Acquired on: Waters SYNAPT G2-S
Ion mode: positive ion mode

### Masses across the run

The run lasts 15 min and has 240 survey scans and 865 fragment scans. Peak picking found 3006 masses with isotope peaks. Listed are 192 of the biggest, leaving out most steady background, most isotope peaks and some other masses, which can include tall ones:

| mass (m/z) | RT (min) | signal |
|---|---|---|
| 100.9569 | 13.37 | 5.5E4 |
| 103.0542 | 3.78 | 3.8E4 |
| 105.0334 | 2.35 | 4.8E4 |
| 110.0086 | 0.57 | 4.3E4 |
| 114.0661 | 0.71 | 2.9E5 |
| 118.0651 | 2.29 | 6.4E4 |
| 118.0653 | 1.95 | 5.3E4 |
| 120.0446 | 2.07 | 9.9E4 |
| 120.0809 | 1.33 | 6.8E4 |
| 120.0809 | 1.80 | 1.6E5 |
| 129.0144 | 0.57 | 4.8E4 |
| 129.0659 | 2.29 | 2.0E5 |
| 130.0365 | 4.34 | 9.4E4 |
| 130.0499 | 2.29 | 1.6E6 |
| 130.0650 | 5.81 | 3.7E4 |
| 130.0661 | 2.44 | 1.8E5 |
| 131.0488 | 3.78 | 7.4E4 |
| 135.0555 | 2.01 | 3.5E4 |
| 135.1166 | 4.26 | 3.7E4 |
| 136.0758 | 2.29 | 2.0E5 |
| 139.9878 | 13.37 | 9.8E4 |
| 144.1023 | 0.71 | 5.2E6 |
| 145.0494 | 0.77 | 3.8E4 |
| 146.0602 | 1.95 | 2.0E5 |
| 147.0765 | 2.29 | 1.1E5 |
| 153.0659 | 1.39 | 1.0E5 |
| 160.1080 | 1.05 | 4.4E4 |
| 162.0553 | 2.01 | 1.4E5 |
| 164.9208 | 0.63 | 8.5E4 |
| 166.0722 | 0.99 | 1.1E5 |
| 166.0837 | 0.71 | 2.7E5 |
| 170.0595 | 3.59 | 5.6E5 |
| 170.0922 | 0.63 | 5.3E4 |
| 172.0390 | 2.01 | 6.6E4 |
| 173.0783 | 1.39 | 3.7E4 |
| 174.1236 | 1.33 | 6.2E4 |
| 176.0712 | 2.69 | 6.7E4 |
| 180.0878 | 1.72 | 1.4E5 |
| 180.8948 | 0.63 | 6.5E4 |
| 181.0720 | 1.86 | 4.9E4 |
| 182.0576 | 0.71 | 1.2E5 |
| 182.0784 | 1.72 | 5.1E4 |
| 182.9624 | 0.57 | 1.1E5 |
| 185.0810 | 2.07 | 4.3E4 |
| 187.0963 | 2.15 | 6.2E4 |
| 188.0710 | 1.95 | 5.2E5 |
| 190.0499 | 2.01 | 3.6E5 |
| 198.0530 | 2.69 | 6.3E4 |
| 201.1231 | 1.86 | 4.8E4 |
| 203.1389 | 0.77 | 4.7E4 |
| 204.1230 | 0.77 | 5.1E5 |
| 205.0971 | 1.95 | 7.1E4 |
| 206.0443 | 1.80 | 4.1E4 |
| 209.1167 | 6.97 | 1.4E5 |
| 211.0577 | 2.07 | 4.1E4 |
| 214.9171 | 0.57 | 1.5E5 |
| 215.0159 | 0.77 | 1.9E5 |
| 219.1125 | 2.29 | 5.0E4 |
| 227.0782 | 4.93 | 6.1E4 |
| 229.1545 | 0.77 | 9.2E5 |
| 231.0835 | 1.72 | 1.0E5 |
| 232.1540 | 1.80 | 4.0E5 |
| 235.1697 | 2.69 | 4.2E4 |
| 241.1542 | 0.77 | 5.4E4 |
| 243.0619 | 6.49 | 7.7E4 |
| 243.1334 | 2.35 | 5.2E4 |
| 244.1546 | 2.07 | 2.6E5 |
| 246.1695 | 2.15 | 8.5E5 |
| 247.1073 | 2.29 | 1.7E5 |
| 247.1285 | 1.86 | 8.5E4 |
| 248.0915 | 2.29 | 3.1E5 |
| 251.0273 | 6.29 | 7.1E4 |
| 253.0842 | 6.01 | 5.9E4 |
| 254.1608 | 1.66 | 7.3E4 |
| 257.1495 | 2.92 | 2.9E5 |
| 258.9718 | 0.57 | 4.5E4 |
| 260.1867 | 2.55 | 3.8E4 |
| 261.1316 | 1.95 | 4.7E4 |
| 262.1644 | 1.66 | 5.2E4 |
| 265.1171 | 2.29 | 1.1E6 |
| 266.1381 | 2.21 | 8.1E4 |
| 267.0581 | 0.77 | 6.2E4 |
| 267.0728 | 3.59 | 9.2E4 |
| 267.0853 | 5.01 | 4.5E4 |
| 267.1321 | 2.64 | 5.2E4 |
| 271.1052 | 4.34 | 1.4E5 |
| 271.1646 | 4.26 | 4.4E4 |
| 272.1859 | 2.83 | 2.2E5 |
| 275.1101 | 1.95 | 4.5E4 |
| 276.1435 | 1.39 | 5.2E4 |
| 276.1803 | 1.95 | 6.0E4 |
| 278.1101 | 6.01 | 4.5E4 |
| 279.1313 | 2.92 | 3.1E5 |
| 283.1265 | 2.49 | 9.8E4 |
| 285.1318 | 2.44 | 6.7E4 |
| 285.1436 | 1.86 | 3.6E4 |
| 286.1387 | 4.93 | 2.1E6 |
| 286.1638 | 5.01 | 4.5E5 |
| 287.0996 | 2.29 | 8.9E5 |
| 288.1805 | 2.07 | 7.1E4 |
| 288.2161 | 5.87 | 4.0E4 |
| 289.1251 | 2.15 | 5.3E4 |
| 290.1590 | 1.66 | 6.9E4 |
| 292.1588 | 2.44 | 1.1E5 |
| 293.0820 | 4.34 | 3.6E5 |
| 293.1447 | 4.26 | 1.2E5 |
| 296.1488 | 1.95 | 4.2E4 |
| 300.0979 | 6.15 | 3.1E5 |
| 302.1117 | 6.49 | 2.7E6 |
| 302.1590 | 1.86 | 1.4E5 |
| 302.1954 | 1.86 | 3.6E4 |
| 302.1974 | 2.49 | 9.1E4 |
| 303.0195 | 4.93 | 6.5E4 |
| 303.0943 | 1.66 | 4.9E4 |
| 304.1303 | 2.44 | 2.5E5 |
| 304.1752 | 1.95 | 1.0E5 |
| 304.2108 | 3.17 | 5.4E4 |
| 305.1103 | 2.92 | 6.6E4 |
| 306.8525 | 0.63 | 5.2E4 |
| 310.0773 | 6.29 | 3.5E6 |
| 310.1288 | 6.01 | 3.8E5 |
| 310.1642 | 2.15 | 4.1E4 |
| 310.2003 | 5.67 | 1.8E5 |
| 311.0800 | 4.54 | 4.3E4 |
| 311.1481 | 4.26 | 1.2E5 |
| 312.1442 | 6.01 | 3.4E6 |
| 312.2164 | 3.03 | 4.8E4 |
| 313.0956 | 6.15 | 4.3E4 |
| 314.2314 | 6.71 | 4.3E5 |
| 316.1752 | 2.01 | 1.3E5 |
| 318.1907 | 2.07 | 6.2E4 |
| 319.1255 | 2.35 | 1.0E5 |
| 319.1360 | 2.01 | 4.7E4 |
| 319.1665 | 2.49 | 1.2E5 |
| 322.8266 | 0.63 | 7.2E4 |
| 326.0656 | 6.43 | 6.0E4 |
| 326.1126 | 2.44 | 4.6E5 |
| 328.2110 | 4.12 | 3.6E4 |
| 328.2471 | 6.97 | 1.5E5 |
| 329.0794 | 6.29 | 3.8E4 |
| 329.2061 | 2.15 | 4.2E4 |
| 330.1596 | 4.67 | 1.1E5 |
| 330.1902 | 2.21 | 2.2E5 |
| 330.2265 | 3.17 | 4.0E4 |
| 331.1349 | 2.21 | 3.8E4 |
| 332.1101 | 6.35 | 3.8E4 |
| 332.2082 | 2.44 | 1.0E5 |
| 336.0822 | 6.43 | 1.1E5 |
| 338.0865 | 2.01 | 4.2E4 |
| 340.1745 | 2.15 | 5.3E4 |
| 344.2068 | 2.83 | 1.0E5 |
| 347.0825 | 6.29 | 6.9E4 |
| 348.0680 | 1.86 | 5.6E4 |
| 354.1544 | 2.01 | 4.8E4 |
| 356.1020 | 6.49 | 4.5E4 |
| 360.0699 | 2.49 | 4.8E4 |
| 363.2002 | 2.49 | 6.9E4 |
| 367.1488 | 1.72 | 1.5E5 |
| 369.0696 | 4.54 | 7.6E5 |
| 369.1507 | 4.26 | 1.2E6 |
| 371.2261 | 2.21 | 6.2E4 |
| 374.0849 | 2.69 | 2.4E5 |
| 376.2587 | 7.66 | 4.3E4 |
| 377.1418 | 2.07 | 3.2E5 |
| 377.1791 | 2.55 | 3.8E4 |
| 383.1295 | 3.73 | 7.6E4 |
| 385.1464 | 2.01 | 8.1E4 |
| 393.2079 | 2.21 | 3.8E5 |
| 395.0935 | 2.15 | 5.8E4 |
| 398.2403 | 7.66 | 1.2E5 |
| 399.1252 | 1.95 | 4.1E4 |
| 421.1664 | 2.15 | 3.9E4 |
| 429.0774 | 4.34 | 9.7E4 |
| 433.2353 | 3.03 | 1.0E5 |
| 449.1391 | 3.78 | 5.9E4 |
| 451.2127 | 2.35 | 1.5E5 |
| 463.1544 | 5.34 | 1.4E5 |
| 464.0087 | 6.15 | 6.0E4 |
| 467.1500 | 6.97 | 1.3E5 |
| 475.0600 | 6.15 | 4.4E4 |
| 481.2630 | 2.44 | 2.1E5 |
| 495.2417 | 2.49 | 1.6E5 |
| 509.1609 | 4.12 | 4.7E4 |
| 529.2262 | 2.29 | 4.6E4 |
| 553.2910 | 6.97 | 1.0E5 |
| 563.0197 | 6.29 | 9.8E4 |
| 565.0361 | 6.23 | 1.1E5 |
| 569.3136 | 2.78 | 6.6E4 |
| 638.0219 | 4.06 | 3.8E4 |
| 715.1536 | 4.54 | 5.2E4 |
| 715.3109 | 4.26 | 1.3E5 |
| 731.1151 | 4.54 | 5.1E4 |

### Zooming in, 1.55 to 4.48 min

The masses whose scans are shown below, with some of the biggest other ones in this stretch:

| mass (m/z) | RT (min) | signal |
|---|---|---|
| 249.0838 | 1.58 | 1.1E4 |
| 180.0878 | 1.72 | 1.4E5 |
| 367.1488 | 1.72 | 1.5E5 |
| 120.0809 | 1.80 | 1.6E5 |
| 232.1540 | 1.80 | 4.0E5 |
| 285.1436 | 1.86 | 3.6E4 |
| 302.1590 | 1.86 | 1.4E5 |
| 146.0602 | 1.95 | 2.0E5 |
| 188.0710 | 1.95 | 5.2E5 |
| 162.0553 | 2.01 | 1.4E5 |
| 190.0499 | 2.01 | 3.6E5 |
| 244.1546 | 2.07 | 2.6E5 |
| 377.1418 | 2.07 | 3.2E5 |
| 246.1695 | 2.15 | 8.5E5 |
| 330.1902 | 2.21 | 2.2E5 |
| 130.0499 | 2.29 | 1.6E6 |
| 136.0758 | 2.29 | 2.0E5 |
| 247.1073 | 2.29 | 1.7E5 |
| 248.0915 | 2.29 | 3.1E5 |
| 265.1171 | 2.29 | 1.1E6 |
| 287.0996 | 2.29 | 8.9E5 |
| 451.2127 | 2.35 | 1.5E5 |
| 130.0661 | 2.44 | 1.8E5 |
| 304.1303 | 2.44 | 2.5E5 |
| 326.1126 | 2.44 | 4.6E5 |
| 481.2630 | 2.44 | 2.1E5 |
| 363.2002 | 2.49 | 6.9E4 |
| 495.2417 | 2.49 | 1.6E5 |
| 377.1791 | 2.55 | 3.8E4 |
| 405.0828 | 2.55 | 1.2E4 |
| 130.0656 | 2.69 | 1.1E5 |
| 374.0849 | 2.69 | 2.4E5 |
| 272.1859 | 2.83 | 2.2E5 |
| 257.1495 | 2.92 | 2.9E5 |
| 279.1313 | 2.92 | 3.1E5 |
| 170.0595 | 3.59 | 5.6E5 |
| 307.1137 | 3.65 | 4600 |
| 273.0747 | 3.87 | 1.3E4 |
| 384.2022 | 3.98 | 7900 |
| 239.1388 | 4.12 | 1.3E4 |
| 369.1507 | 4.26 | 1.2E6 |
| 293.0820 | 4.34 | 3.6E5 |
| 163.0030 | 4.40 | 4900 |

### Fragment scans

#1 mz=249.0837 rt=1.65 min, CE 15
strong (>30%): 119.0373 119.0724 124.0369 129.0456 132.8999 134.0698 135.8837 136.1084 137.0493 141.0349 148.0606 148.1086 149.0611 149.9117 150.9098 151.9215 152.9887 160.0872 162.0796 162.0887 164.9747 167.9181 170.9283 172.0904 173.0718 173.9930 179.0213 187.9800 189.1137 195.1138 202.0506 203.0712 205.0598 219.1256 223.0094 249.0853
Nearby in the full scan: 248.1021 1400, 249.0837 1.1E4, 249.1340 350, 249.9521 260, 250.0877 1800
Tentative composition C10H14N2NaO4+. Another ion of the same compound would help confirm this. Some main peaks are unassigned, so the spectrum may be mixed.

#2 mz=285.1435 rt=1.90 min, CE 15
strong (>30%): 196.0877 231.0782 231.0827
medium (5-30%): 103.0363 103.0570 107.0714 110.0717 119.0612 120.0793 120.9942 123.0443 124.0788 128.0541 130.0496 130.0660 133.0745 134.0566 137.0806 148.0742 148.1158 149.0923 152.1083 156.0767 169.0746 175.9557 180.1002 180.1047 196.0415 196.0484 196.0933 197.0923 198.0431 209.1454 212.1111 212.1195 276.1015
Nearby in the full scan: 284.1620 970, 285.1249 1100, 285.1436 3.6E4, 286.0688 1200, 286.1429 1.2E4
Fragments with one fitting formula: 152.1083 C9H14NO+, 130.0660 C9H8N+. Commonly read as 130.0660 (indole methylene), though other structures fit.

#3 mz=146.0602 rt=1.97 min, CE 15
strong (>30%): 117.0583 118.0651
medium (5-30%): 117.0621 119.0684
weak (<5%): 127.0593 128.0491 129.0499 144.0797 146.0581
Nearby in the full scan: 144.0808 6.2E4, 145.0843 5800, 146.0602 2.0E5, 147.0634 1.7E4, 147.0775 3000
The ion is C9H8NO+. Confidence 1.00.
Peaks: 118.0651 C8H8N+ (loss of CO)

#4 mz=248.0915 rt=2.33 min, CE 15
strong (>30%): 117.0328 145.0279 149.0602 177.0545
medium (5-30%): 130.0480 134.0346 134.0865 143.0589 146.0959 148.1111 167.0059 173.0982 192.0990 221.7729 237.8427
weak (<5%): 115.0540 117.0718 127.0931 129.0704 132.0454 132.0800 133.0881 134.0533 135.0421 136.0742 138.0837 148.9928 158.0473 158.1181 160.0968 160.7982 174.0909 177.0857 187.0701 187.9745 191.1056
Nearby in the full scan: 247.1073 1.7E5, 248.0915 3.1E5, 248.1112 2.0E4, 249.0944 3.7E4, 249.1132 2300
Likely formula C13H13NO4 ([M+H]+, ion C13H14NO4+). Confidence 0.78.
Possible structures for C13H13NO4 [M+H]+ (probability): 0.22 2-cyanoethyl (E)-3-(4-hydroxy-3-methoxyphenyl)prop-2-enoate, COc1cc(C=CC(=O)OCCC#N)ccc1O; 0.04 C=CC(=O)NC(=O)C=Cc1ccc(O)c(OC)c1 (in silico); 0.74 none of these
Peaks: 117.0328 C8H5O+; 132.0454 C8H6NO+; 145.0279 C9H5O2+; 146.0959 C10H12N+; 148.1111 C10H14N+ (loss of C3O4); 149.0602 C9H9O2+ (loss of C4H5NO2); 177.0545 C10H9O3+ (loss of C3H5NO)

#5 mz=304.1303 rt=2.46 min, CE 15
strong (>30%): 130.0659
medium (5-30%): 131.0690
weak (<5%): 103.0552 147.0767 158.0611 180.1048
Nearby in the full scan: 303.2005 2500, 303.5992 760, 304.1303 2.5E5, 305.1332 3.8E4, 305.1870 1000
Likely formula C15H17N3O4 ([M+H]+, ion C15H18N3O4+). Confidence 0.99.
Possible structures for C15H17N3O4 [M+H]+ (probability): 0.21 indol-3-ylacetylglutamine, NC(=O)CCC(NC(=O)Cc1c[nH]c2ccccc12)C(=O)O; 0.03 NC(=O)C(CCC(=O)O)NC(=O)Cc1c[nH]c2ccccc12 (in silico); 0.76 none of these
Peaks: 130.0659 C9H8N+

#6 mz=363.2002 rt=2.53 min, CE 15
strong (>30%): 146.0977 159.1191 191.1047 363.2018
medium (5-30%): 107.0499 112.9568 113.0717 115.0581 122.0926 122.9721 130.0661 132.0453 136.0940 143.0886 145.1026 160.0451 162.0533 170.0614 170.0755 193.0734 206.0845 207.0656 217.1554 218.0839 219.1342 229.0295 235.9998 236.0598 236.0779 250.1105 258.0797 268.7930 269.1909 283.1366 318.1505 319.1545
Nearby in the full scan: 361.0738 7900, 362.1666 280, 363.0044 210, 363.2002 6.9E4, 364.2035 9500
Fragments with one fitting formula: 146.0977 C10H12N+, 130.0661 C9H8N+, 113.0717 C5H9N2O+.

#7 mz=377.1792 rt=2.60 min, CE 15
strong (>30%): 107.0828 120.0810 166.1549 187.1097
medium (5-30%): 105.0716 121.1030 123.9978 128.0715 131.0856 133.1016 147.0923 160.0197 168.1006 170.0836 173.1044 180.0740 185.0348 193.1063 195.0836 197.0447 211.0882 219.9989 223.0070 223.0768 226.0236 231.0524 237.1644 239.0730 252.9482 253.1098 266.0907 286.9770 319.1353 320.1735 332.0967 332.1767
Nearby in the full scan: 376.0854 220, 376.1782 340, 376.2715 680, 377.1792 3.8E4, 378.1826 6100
Fragments with one fitting formula: 133.1016 C10H13+, 131.0856 C10H11+, 128.0715 C6H10NO2+, 120.0810 C8H10N+. Commonly read as 120.0810 (phenylalanine immonium), though other structures fit.

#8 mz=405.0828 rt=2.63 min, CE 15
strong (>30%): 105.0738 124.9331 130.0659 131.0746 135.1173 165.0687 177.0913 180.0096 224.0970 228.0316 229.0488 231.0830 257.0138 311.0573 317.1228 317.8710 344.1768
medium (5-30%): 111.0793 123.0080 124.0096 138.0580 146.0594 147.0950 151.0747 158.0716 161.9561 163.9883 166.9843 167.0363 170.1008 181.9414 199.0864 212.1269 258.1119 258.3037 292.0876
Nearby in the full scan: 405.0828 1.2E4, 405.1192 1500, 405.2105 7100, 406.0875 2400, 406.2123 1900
Mass differences fit C6H8O6 to 229.0488. Fragments with one fitting formula: 135.1173 C10H15+, 130.0659 C9H8N+. Commonly read as 130.0659 (indole methylene), though other structures fit.

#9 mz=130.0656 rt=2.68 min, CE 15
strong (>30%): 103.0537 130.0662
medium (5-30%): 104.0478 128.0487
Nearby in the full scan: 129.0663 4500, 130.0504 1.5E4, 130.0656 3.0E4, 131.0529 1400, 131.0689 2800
The ion is C9H8N+. Confidence 1.00.
Peaks: 103.0537 C8H7+ (loss of HCN); 130.0662 precursor

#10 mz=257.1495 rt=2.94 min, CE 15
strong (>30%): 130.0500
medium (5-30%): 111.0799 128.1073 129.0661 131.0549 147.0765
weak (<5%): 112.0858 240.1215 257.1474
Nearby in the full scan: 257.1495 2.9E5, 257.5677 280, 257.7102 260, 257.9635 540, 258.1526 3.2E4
Likely formula C12H20N2O4 ([M+H]+, ion C12H21N2O4+). Confidence 0.94. Likely class: Carboxylic acids and derivatives.
Possible structures for C12H20N2O4 [M+H]+ (probability): 0.08 C=CCCCCC(=O)NC(CCC(N)=O)C(=O)O (in silico); 0.03 N(2)-[(2E)-3-methylhex-2-enoyl]-glutamine, CCCC(C)=CC(=O)NC(CCC(N)=O)C(=O)O; 0.89 none of these
Peaks: 111.0799 C7H11O+; 128.1073 C7H14NO+; 129.0661 C5H9N2O2+; 130.0500 C5H8NO3+; 147.0765 C5H11N2O3+; 257.1474 precursor

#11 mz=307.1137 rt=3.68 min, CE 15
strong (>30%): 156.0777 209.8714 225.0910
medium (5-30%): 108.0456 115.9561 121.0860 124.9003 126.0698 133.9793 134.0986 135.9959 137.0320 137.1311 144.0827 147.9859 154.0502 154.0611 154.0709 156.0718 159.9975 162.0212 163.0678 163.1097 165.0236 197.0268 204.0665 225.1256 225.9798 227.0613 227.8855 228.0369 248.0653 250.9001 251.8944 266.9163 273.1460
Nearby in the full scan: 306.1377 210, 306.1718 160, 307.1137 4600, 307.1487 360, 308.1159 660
Fragments with one fitting formula: 121.0860 C5H13O3+, 108.0456 C6H6NO+.

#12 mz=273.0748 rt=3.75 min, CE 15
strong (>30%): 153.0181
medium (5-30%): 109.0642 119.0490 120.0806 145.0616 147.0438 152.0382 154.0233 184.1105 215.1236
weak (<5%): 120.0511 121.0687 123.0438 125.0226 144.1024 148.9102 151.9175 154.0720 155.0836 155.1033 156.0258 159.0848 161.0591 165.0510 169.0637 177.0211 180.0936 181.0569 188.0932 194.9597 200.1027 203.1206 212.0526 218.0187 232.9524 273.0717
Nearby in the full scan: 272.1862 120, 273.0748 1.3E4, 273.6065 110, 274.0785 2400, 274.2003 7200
The ion is C15H13O5+. Confidence 1.00. Likely class: Flavonoids.
Peaks: 109.0642 C7H9O+; 119.0490 C8H7O+; 123.0438 C7H7O2+; 147.0438 C9H7O2+; 153.0181 C7H5O4+; 169.0637 C12H9O+

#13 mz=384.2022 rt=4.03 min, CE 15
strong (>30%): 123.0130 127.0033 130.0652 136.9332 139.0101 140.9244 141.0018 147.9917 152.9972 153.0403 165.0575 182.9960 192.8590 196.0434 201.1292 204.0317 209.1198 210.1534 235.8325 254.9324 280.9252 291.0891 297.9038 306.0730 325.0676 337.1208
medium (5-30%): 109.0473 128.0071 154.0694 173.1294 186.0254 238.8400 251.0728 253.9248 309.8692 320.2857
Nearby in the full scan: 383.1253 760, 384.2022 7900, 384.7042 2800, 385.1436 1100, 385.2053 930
Fragments with one fitting formula: 130.0652 C9H8N+, 127.0033 C5H3O4+. Commonly read as 130.0652 (indole methylene), though other structures fit.

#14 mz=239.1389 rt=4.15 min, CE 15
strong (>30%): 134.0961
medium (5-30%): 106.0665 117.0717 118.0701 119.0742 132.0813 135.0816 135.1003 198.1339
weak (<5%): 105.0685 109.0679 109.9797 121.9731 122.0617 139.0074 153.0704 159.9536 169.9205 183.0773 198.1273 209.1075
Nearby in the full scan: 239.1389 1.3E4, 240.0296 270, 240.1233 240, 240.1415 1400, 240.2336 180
Likely formula C12H18N2O3 ([M+H]+, ion C12H19N2O3+). Confidence 0.91.
Possible structures for C12H18N2O3 [M+H]+ (probability): 0.21 CC(=O)NC(CCCCn1cccc1)C(=O)O (in silico); 0.79 none of these
Peaks: 106.0665 C7H8N+; 132.0813 C9H10N+; 134.0961 C9H12N+; 135.0816 C9H11O+

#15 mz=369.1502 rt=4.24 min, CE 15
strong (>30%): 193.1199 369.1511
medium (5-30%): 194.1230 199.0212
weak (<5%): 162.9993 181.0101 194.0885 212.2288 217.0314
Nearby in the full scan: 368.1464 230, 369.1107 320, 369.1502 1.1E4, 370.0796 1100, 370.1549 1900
Likely formula C16H26O8 ([M+Na]+, ion C16H26NaO8+). Confidence 0.94.
Peaks: 193.1199 C10H18NaO2+; 199.0212 C6H8NaO6+; 217.0314 C6H10NaO7+; 369.1511 precursor

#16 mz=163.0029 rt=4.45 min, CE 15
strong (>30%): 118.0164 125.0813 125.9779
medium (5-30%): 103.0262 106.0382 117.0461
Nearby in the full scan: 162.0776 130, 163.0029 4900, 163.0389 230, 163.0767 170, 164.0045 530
Tentative composition C8H3O4+. Possibly formed in the source. Some main peaks are unassigned, so the spectrum may be mixed.

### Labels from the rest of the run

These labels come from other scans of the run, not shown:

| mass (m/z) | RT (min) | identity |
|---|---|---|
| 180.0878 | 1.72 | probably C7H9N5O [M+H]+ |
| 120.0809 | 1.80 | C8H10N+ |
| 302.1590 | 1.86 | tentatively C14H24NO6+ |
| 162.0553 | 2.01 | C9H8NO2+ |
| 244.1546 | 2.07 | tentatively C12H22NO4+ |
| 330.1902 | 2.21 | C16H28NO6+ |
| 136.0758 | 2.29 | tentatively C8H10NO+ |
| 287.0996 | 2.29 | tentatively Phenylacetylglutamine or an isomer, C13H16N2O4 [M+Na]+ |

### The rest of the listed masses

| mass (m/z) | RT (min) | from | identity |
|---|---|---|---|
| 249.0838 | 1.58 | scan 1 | tentatively C10H14N2NaO4+ (the spectrum may be mixed) |
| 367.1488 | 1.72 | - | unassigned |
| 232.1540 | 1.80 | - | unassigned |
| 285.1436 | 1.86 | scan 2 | unassigned |
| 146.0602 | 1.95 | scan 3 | C9H8NO+ |
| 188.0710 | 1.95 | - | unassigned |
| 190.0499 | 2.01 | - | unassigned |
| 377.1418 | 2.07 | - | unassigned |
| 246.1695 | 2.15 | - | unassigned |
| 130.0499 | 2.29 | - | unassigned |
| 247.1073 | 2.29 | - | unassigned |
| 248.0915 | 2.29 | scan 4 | probably C13H13NO4 [M+H]+ |
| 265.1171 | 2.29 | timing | probably [M+H]+ of the molecule that gives 287.0996 (tentatively Phenylacetylglutamine or an isomer) |
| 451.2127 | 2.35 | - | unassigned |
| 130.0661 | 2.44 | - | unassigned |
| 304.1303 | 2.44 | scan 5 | probably C15H17N3O4 [M+H]+ |
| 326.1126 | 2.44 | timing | probably [M+Na]+ of the molecule that gives 304.1303 (C15H17N3O4) |
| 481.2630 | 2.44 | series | likely an ethoxylated polymer, one of a series 44.026 Da apart in neutral mass |
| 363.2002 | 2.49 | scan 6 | unassigned |
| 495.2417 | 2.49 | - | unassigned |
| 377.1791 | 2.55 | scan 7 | unassigned |
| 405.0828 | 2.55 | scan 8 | unassigned |
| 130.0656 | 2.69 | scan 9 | C9H8N+ |
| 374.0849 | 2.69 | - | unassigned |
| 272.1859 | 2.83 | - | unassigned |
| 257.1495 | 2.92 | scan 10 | probably C12H20N2O4 [M+H]+ |
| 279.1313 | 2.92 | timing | probably [M+Na]+ of the molecule that gives 257.1495 (C12H20N2O4) |
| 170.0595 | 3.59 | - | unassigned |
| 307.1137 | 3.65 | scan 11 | unassigned |
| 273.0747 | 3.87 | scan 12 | C15H13O5+ |
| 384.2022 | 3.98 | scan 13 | unassigned |
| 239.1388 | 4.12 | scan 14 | probably C12H18N2O3 [M+H]+ |
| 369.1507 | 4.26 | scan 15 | probably C16H26O8 [M+Na]+ |
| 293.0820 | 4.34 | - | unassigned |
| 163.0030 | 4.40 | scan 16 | tentatively C8H3O4+ (the spectrum may be mixed) |

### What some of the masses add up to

- At 2.29 min, 2 masses probably come from one molecule, tentatively Phenylacetylglutamine or an isomer (C13H16N2O4): 287.0996 [M+Na]+ and 265.1171 [M+H]+.
- At 2.44 min, 2 masses probably come from one molecule, C15H17N3O4: 304.1303 [M+H]+ and 326.1126 [M+Na]+.
- At 2.92 min, 2 masses probably come from one molecule, C12H20N2O4: 257.1495 [M+H]+ and 279.1313 [M+Na]+.